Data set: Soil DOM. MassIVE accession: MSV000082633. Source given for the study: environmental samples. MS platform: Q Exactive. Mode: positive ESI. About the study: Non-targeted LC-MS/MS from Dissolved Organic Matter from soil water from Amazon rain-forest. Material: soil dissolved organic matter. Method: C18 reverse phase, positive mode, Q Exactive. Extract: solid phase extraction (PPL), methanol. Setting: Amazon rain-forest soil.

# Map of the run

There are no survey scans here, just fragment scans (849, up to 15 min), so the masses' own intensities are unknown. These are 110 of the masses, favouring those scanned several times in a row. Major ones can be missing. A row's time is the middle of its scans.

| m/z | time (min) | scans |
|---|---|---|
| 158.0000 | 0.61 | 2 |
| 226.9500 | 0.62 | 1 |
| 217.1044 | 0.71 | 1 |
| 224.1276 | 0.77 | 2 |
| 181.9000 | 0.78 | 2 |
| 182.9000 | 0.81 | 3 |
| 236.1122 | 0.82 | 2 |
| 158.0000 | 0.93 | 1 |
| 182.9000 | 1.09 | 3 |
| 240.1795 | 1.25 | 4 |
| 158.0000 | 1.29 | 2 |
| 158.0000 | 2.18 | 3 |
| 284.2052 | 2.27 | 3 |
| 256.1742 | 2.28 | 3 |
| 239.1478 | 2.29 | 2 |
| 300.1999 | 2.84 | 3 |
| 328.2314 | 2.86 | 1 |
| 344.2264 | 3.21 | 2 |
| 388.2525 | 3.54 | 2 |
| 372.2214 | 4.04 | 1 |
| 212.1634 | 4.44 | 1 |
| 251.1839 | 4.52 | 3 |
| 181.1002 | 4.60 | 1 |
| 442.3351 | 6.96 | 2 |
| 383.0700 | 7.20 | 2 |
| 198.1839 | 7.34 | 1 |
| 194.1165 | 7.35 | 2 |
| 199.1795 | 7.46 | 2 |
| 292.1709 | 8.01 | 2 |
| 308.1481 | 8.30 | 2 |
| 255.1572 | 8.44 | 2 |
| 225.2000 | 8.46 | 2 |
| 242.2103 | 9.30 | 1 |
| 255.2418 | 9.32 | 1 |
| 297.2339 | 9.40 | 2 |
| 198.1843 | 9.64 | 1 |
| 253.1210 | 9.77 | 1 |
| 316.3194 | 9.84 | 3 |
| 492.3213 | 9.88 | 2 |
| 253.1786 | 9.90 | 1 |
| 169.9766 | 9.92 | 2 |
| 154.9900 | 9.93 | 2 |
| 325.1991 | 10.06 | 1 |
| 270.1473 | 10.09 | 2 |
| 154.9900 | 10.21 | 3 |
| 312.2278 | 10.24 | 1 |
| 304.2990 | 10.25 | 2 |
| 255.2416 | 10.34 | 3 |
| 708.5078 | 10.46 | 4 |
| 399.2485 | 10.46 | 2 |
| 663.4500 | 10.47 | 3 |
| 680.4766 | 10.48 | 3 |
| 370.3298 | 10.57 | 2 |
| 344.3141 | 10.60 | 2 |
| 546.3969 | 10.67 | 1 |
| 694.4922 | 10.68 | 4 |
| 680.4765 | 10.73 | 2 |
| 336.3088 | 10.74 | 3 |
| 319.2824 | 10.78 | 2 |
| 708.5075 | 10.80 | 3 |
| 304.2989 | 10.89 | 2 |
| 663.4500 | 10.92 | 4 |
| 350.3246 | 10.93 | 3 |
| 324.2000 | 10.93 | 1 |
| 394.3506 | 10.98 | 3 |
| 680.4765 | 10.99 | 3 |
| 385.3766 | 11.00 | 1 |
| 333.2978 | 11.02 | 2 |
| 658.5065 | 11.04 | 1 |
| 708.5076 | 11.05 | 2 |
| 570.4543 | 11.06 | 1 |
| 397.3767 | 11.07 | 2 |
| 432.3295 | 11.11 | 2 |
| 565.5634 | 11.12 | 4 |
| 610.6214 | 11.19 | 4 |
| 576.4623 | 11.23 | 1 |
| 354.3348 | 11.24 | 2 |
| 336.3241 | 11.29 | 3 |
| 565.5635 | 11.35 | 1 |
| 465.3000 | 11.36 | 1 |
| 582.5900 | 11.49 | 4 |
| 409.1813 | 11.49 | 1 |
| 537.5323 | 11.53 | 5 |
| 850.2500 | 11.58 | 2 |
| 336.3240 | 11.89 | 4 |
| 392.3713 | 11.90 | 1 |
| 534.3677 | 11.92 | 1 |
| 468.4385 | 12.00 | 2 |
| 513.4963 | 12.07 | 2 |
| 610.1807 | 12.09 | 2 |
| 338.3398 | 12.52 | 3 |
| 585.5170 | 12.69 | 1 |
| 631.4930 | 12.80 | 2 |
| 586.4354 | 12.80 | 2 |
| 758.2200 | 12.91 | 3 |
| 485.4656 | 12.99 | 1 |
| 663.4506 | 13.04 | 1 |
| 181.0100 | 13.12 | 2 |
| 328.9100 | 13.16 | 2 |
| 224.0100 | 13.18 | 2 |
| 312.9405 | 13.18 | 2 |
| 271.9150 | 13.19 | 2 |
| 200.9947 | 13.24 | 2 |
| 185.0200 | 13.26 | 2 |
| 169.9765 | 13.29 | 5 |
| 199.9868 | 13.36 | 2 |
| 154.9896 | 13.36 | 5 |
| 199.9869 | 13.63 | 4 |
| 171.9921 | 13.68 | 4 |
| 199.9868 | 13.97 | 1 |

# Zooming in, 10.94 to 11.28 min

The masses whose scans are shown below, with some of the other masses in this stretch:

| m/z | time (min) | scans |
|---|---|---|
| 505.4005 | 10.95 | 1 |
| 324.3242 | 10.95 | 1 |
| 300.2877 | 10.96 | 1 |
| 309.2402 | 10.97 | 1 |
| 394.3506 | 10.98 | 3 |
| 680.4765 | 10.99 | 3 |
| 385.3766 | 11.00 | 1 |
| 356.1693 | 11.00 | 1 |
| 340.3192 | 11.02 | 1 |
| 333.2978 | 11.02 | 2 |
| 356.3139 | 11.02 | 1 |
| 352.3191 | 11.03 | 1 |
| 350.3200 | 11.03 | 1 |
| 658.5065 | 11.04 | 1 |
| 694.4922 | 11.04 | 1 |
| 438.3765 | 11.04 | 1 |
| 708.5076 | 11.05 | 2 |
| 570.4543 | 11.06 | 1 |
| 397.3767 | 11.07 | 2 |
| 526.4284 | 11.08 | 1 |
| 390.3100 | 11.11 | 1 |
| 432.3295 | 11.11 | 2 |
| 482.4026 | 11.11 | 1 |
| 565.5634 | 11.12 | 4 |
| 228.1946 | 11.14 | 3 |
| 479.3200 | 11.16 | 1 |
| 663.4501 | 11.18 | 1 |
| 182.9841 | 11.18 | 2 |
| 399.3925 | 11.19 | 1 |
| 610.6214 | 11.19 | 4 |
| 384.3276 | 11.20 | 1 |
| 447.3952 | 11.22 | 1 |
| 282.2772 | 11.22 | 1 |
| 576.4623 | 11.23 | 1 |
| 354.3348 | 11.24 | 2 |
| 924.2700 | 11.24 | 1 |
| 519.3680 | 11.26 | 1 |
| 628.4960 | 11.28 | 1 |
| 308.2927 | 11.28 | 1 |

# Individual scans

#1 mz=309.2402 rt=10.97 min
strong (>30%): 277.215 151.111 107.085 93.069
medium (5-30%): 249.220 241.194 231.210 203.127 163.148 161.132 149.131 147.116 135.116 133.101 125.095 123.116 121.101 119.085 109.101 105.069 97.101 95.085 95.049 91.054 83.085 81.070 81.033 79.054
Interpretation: Probably FA 18:3;O methyl ester, C19H32O3, as [M+H]+. Estimated probability 0.75.
Fragment ions:
m/z 277.215 C18H29O2+
m/z 249.220 C17H29O+
m/z 241.194 C18H25+
m/z 231.210 C17H27+
m/z 163.148 C12H19+
m/z 161.132 C12H17+
m/z 151.111 C10H15O+
m/z 149.131 C11H17+
m/z 147.116 C11H15+
m/z 135.116 C10H15+
m/z 133.101 C10H13+
m/z 125.095 C8H13O+
m/z 123.116 C9H15+
m/z 121.101 C9H13+
m/z 119.085 C9H11+
m/z 109.101 C8H13+
m/z 107.085 C8H11+
m/z 105.069 C8H9+
m/z 97.101 C7H13+
m/z 95.085 C7H11+
m/z 95.049 C6H7O+
m/z 93.069 C7H9+
m/z 91.054 C7H7+
m/z 83.085 C6H11+
m/z 81.070 C6H9+
m/z 81.033 C5H5O+
m/z 79.054 C6H7+

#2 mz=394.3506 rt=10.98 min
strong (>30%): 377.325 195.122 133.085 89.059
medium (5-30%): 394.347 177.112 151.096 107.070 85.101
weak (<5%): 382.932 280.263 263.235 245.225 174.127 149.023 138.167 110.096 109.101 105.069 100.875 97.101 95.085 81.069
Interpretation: Ion C21H48NO5+, likely [M+NH4]+ of C21H44O5; structure open. Estimated probability 0.95.
Fragment ions:
m/z 394.347 C21H48NO5+ precursor
m/z 377.325 C21H45O5+
m/z 195.122 C8H19O5+
m/z 151.096 C6H15O4+
m/z 107.070 C4H11O3+
m/z 85.101 C6H13+
Candidates for C21H44O5 [M+NH4]+, with the chance of each:
2-[2-[2-(2-tridecoxyethoxy)ethoxy]ethoxy]ethanol, CCCCCCCCCCCCCOCCOCCOCCOCCO, p=0.13
2-[2-[2-(2-tridecan-7-yloxyethoxy)ethoxy]ethoxy]ethanol, CCCCCCC(CCCCCC)OCCOCCOCCOCCO, p=0.06
CCCCCCCCCCCC(C)OCCOCCOCCOCCO (in silico), p=0.04
something else, p=0.77

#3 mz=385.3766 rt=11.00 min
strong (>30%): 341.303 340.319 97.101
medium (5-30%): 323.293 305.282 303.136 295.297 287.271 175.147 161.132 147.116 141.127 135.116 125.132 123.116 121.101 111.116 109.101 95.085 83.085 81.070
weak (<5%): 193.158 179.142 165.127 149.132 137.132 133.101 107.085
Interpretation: Mass differences fit C2H7N to 340.319. By mass alone: 161.132 C12H17+, 147.116 C11H15+, 141.127 C9H17O+, 135.116 C10H15+, 125.132 C9H17+, 123.116 C9H15+, 121.101 C9H13+, 111.116 C8H15+, 109.101 C8H13+, 97.101 C7H13+, 95.085 C7H11+, 83.085 C6H11+, 81.070 C6H9+.

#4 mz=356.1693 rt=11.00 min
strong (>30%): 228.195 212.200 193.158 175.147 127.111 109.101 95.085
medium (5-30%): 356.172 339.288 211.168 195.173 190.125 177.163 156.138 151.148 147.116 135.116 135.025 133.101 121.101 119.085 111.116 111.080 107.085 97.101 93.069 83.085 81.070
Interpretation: Candidate ion formulas, none certain: C18H30NO2S2+, score 0.82; C17H26NO7+, score 0.18. If right, neutral C18H29NO2S2, [M+H]+. Under C18H30NO2S2+: fragments: 228.195 C13H26NO2+, 212.200 C13H26NO+, 211.168 C13H23O2+, 195.173 C13H23O+, 193.158 C13H21O+, 190.125 C9H20NOS+, 177.163 C13H21+, 175.147 C13H19+, 156.138 C9H18NO+, 151.148 C11H19+, 147.116 C11H15+, 135.116 C10H15+, 135.025 C8H7S+, 133.101 C10H13+, 127.111 C8H15O+, 121.101 C9H13+, 119.085 C9H11+, 111.116 C8H15+, 111.080 C7H11O+, 109.101 C8H13+, 107.085 C8H11+, 97.101 C7H13+, 95.085 C7H11+, 93.069 C7H9+, 83.085 C6H11+, 81.070 C6H9+.

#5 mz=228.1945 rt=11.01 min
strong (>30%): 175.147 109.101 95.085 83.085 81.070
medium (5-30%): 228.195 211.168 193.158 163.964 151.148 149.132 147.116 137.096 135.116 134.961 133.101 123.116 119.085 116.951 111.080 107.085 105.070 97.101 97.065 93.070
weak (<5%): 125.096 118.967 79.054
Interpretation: The ion is C13H26NO2+. Estimated probability 1.00. Likely class: Fatty Acyls.
Fragment ions:
m/z 228.195 C13H26NO2+ precursor
m/z 211.168 C13H23O2+
m/z 193.158 C13H21O+
m/z 175.147 C13H19+
m/z 151.148 C11H19+
m/z 149.132 C11H17+
m/z 147.116 C11H15+
m/z 135.116 C10H15+
m/z 133.101 C10H13+
m/z 123.116 C9H15+
m/z 119.085 C9H11+
m/z 111.080 C7H11O+
m/z 109.101 C8H13+
m/z 107.085 C8H11+
m/z 105.070 C8H9+
m/z 97.101 C7H13+
m/z 97.065 C6H9O+
m/z 95.085 C7H11+
m/z 93.070 C7H9+
m/z 83.085 C6H11+
m/z 81.070 C6H9+

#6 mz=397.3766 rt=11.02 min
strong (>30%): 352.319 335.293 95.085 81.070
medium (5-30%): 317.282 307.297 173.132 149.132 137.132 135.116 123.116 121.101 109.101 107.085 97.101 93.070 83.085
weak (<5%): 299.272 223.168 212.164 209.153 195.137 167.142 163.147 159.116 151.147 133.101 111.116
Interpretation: Candidate ion formulas, none certain: C24H49N2O2+, score 0.28. Mass differences fit C2H7N to 352.319. By mass alone: 173.132 C13H17+, 149.132 C11H17+, 137.132 C10H17+, 135.116 C10H15+, 123.116 C9H15+, 121.101 C9H13+, 109.101 C8H13+, 107.085 C8H11+, 97.101 C7H13+, 95.085 C7H11+, 93.070 C7H9+, 83.085 C6H11+, 81.070 C6H9+.

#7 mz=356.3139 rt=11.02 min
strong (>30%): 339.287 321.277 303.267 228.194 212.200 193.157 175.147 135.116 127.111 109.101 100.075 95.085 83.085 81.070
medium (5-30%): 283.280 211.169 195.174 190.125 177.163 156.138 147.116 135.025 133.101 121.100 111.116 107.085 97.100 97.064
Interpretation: The ion is C21H42NO3+. Estimated probability 1.00.
Fragment ions:
m/z 339.287 C21H39O3+
m/z 321.277 C21H37O2+
m/z 303.267 C21H35O+
m/z 228.194 C13H26NO2+
m/z 212.200 C13H26NO+
m/z 211.169 C13H23O2+
m/z 195.174 C13H23O+
m/z 193.157 C13H21O+
m/z 177.163 C13H21+
m/z 175.147 C13H19+
m/z 156.138 C9H18NO+
m/z 147.116 C11H15+
m/z 135.116 C10H15+
m/z 133.101 C10H13+
m/z 127.111 C8H15O+
m/z 121.100 C9H13+
m/z 111.116 C8H15+
m/z 109.101 C8H13+
m/z 107.085 C8H11+
m/z 97.100 C7H13+
m/z 97.064 C6H9O+
m/z 95.085 C7H11+
m/z 83.085 C6H11+
m/z 81.070 C6H9+

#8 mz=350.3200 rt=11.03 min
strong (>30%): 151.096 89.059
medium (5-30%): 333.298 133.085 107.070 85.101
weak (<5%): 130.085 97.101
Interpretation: By mass alone: 133.085 C6H13O3+, 107.070 C4H11O3+, 89.059 C4H9O2+, 85.101 C6H13+. Often a marker: 133.085 (polyethylene glycol unit), 89.059 (polyethylene glycol unit); isomers are possible.

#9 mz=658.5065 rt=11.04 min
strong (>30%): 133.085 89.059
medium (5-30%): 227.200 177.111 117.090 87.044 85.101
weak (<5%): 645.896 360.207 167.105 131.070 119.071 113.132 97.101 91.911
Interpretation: [M+NH4]+ of C33H68O11; a weak lead is C13-Alcohol-10-ethoxylate, CCCCCCCCCCCCCOCCOCCOCCOCCOCCOCCOCCOCCOCCOCCO or something close to it. Estimated probability 0.52.
Fragment ions:
m/z 227.200 C14H27O2+
m/z 177.111 C8H17O4+
m/z 133.085 C6H13O3+
m/z 117.090 C6H13O2+
m/z 89.059 C4H9O2+
m/z 87.044 C4H7O2+
m/z 85.101 C6H13+
Candidates for C33H68O11 [M+NH4]+, with the chance of each:
C13-Alcohol-10-ethoxylate, CCCCCCCCCCCCCOCCOCCOCCOCCOCCOCCOCCOCCOCCOCCO, p=0.41
CC(C)CCCCCCCCCCOCCOCCOCCOCCOCCOCCOCCOCCOCCOCCO, p=0.05
something else, p=0.54

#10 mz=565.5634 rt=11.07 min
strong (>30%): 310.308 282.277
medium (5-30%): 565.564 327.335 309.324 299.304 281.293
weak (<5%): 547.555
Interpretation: [M+H]+ of C36H72N2O2; probably N-[2-(hexadecanoylamino)ethyl]octadecanamide, CCCCCCCCCCCCCCCCCC(=O)NCCNC(=O)CCCCCCCCCCCCCCC or a near isomer. Estimated probability 0.73. Likely class: Fatty Acyls.
Fragment ions:
m/z 565.564 C36H73N2O2+ precursor
m/z 327.335 C20H43N2O+
m/z 310.308 C20H40NO+
m/z 309.324 C20H41N2+
m/z 299.304 C18H39N2O+
m/z 282.277 C18H36NO+
m/z 281.293 C18H37N2+

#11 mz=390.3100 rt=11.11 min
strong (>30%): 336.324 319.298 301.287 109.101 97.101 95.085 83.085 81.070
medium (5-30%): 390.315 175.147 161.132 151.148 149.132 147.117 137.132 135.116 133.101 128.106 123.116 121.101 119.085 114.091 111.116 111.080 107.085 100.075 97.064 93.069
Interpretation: By mass alone: 161.132 C12H17+, 151.148 C11H19+, 149.132 C11H17+, 147.117 C11H15+, 137.132 C10H17+, 135.116 C10H15+, 133.101 C10H13+, 128.106 C7H14NO+, 123.116 C9H15+, 121.101 C9H13+, 119.085 C9H11+, 114.091 C6H12NO+, 111.116 C8H15+, 111.080 C7H11O+, 109.101 C8H13+, 107.085 C8H11+, 100.075 C5H10NO+, 97.101 C7H13+, 97.064 C6H9O+, 95.085 C7H11+, 93.069 C7H9+, 83.085 C6H11+, 81.070 C6H9+.

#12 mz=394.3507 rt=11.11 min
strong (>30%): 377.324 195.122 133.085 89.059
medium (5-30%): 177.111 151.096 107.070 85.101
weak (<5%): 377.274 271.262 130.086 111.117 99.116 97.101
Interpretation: Ion C21H48NO5+, likely [M+NH4]+ of C21H44O5; structure open. Estimated probability 0.95. Likely class: Organooxygen compounds.
Fragment ions:
m/z 377.324 C21H45O5+
m/z 195.122 C8H19O5+
m/z 151.096 C6H15O4+
m/z 107.070 C4H11O3+
m/z 85.101 C6H13+
Candidates for C21H44O5 [M+NH4]+, with the chance of each:
2-[2-[2-(2-tridecoxyethoxy)ethoxy]ethoxy]ethanol, CCCCCCCCCCCCCOCCOCCOCCOCCO, p=0.13
2-[2-[2-(2-tridecan-7-yloxyethoxy)ethoxy]ethoxy]ethanol, CCCCCCC(CCCCCC)OCCOCCOCCOCCO, p=0.06
CCCCCCCCCCCC(C)OCCOCCOCCOCCO (in silico), p=0.04
something else, p=0.77

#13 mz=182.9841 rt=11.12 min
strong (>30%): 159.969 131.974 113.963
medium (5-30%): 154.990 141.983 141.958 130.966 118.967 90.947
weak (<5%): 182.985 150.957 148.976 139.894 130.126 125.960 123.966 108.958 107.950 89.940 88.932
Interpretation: Reads as inorganic or metal-containing ion. Estimated probability 0.80.

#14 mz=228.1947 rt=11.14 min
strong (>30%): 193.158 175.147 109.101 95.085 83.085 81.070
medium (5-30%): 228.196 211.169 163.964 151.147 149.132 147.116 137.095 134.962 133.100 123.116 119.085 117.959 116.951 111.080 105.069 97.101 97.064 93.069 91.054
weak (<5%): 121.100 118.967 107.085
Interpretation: The ion is C13H26NO2+. Estimated probability 1.00. Likely class: Fatty Acyls.
Fragment ions:
m/z 228.196 C13H26NO2+ precursor
m/z 211.169 C13H23O2+
m/z 193.158 C13H21O+
m/z 175.147 C13H19+
m/z 151.147 C11H19+
m/z 149.132 C11H17+
m/z 147.116 C11H15+
m/z 133.100 C10H13+
m/z 123.116 C9H15+
m/z 119.085 C9H11+
m/z 111.080 C7H11O+
m/z 109.101 C8H13+
m/z 105.069 C8H9+
m/z 97.101 C7H13+
m/z 97.064 C6H9O+
m/z 95.085 C7H11+
m/z 93.069 C7H9+
m/z 91.054 C7H7+
m/z 83.085 C6H11+
m/z 81.070 C6H9+

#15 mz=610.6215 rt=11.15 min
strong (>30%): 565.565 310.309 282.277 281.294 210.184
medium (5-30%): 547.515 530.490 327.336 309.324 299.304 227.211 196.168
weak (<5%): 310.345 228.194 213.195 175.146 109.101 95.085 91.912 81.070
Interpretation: Best ion formula, uncertain: C38H80N3O2+. Estimated probability 0.58.
Fragment ions:
m/z 565.565 C36H73N2O2+
m/z 327.336 C20H43N2O+
m/z 310.309 C20H40NO+
m/z 309.324 C20H41N2+
m/z 299.304 C18H39N2O+
m/z 282.277 C18H36NO+
m/z 281.294 C18H37N2+
m/z 228.194 C13H26NO2+
m/z 227.211 C13H27N2O+
m/z 210.184 C13H24NO+
m/z 196.168 C12H22NO+
Candidates for C38H76N2O2 [M+NH4]+, with the chance of each:
CCCCCCCCCCCCCCCCCC(=O)NCCNC(=O)CCCCCCCCCCCCCCCCC, p=0.47
something else, p=0.53

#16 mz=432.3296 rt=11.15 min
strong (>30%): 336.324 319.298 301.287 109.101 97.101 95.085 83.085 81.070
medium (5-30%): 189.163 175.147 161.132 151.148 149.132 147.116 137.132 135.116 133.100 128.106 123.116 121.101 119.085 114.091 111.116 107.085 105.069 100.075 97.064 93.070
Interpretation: Best ion formula, uncertain: C23H46NO6+. Estimated probability 0.65.
Fragment ions:
m/z 336.324 C22H42NO+
m/z 319.298 C22H39O+
m/z 301.287 C22H37+
m/z 189.163 C14H21+
m/z 175.147 C13H19+
m/z 161.132 C12H17+
m/z 151.148 C11H19+
m/z 149.132 C11H17+
m/z 147.116 C11H15+
m/z 137.132 C10H17+
m/z 135.116 C10H15+
m/z 133.100 C10H13+
m/z 123.116 C9H15+
m/z 121.101 C9H13+
m/z 119.085 C9H11+
m/z 111.116 C8H15+
m/z 109.101 C8H13+
m/z 107.085 C8H11+
m/z 105.069 C8H9+
m/z 97.101 C7H13+
m/z 97.064 C6H9O+
m/z 95.085 C7H11+
m/z 93.070 C7H9+
m/z 83.085 C6H11+
m/z 81.070 C6H9+

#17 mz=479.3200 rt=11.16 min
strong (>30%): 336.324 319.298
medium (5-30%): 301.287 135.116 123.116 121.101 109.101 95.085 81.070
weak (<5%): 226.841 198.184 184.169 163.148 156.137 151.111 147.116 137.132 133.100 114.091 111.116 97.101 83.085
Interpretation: Candidate ion formulas, none certain: C25H43N4O5+, score 0.34. By mass alone: 135.116 C10H15+, 123.116 C9H15+, 121.101 C9H13+, 109.101 C8H13+, 95.085 C7H11+, 81.070 C6H9+.

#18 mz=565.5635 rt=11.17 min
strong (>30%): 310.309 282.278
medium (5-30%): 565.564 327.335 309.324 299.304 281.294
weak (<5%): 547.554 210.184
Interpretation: The ion is C36H73N2O2+. Estimated probability 1.00.
Fragment ions:
m/z 565.564 C36H73N2O2+ precursor
m/z 327.335 C20H43N2O+
m/z 310.309 C20H40NO+
m/z 309.324 C20H41N2+
m/z 299.304 C18H39N2O+
m/z 282.278 C18H36NO+
m/z 281.294 C18H37N2+

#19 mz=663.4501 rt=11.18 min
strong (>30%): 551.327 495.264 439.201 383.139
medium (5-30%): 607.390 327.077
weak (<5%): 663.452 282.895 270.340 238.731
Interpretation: Neutral formula C42H63O4P ([M+H]+); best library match Tris(2,4-di-tert-butylphenyl)phosphate, SMILES CC(C)(C)c1ccc(OP(=O)(Oc2ccc(C(C)(C)C)cc2C(C)(C)C)Oc2ccc(C(C)(C)C)cc2C(C)(C)C)c(C(C)(C)C)c1.
Fragment ions:
m/z 663.452 C42H64O4P+ precursor
m/z 607.390 C38H56O4P+
m/z 551.327 C34H48O4P+
m/z 495.264 C30H40O4P+
m/z 439.201 C26H32O4P+
m/z 383.139 C22H24O4P+

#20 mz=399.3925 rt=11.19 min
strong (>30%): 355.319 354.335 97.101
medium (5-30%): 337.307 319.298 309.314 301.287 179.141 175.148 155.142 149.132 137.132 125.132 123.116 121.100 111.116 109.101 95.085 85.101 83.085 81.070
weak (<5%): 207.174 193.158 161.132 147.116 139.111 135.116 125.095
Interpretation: Mass differences fit C2H7N to 354.335. By mass alone: 155.142 C10H19O+, 149.132 C11H17+, 137.132 C10H17+, 125.132 C9H17+, 123.116 C9H15+, 121.100 C9H13+, 111.116 C8H15+, 109.101 C8H13+, 97.101 C7H13+, 95.085 C7H11+, 85.101 C6H13+, 83.085 C6H11+, 81.070 C6H9+.

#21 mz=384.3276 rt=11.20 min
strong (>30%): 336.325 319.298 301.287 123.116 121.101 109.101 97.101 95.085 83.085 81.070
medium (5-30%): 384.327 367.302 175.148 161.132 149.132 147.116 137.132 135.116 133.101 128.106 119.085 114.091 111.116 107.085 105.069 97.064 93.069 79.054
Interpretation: Ion C23H46NOS+, likely [M+H]+ of C23H45NOS; structure open. Estimated probability 0.85.
Fragment ions:
m/z 384.327 C23H46NOS+ precursor
m/z 367.302 C23H43OS+
m/z 336.325 C22H42NO+
m/z 319.298 C22H39O+
m/z 301.287 C22H37+
m/z 175.148 C13H19+
m/z 161.132 C12H17+
m/z 149.132 C11H17+
m/z 147.116 C11H15+
m/z 137.132 C10H17+
m/z 135.116 C10H15+
m/z 133.101 C10H13+
m/z 128.106 C7H14NO+
m/z 123.116 C9H15+
m/z 121.101 C9H13+
m/z 119.085 C9H11+
m/z 114.091 C6H12NO+
m/z 111.116 C8H15+
m/z 109.101 C8H13+
m/z 107.085 C8H11+
m/z 105.069 C8H9+
m/z 97.101 C7H13+
m/z 97.064 C6H9O+
m/z 95.085 C7H11+
m/z 93.069 C7H9+
m/z 83.085 C6H11+
m/z 81.070 C6H9+
m/z 79.054 C6H7+

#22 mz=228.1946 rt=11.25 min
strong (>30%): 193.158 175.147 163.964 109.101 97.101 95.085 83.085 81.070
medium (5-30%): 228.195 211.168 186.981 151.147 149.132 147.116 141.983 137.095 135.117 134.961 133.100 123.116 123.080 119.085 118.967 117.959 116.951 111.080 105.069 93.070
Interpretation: The ion is C13H26NO2+. Estimated probability 1.00.
Fragment ions:
m/z 228.195 C13H26NO2+ precursor
m/z 211.168 C13H23O2+
m/z 193.158 C13H21O+
m/z 175.147 C13H19+
m/z 151.147 C11H19+
m/z 149.132 C11H17+
m/z 147.116 C11H15+
m/z 135.117 C10H15+
m/z 133.100 C10H13+
m/z 123.116 C9H15+
m/z 123.080 C8H11O+
m/z 119.085 C9H11+
m/z 111.080 C7H11O+
m/z 109.101 C8H13+
m/z 105.069 C8H9+
m/z 97.101 C7H13+
m/z 95.085 C7H11+
m/z 93.070 C7H9+
m/z 83.085 C6H11+
m/z 81.070 C6H9+

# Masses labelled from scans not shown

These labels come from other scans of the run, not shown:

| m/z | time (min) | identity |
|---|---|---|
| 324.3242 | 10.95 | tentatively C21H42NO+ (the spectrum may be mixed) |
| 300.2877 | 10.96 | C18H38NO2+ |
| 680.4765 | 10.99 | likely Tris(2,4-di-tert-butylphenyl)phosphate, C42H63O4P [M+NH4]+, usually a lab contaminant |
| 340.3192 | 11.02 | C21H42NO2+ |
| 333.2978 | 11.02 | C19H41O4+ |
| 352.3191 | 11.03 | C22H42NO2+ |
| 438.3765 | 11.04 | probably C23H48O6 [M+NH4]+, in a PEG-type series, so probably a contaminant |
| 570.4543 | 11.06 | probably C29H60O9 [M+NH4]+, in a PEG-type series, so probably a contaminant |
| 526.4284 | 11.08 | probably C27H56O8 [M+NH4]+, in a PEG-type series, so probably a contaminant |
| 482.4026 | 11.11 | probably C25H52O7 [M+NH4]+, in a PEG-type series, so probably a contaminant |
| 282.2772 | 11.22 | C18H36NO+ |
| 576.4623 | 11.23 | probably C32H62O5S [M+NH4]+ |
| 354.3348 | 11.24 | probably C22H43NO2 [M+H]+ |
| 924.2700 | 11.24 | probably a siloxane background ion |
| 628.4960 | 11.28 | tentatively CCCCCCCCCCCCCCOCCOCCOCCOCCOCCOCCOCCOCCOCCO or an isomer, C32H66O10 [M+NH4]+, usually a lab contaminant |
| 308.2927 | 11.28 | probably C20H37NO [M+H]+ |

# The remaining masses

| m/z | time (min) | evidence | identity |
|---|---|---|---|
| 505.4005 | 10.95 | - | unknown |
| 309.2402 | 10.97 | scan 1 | likely FA 18:3;O methyl ester, C19H32O3 [M+H]+ |
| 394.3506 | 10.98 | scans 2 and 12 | probably C21H44O5 [M+NH4]+, in a PEG-type series, so probably a contaminant |
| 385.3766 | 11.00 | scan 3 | unknown |
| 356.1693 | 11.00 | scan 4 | unknown |
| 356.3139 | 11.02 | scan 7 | C21H42NO3+ |
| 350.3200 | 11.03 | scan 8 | unknown |
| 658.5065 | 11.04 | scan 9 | tentatively C13-Alcohol-10-ethoxylate or an isomer, C33H68O11 [M+NH4]+, usually a lab contaminant |
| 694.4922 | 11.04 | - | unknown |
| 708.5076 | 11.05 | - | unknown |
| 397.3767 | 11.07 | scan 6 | unknown |
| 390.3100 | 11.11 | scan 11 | unknown |
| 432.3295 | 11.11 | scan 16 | tentatively C23H46NO6+ |
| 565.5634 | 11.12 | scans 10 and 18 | likely N-[2-(hexadecanoylamino)ethyl]octadecanamide or an isomer, C36H72N2O2 [M+H]+, usually a lab contaminant |
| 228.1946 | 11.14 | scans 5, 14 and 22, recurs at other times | C13H26NO2+ (perhaps background, or a peak's tail) |
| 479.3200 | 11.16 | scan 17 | unknown |
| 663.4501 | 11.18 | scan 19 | putatively Tris(2,4-di-tert-butylphenyl)phosphate, C42H63O4P [M+H]+, usually a lab contaminant |
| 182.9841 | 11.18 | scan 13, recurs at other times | probably an inorganic or metal-containing ion (perhaps background, or a peak's tail) |
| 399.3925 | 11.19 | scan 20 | unknown |
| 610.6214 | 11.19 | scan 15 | tentatively C38H80N3O2+ |
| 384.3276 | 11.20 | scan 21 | probably C23H45NOS [M+H]+ |
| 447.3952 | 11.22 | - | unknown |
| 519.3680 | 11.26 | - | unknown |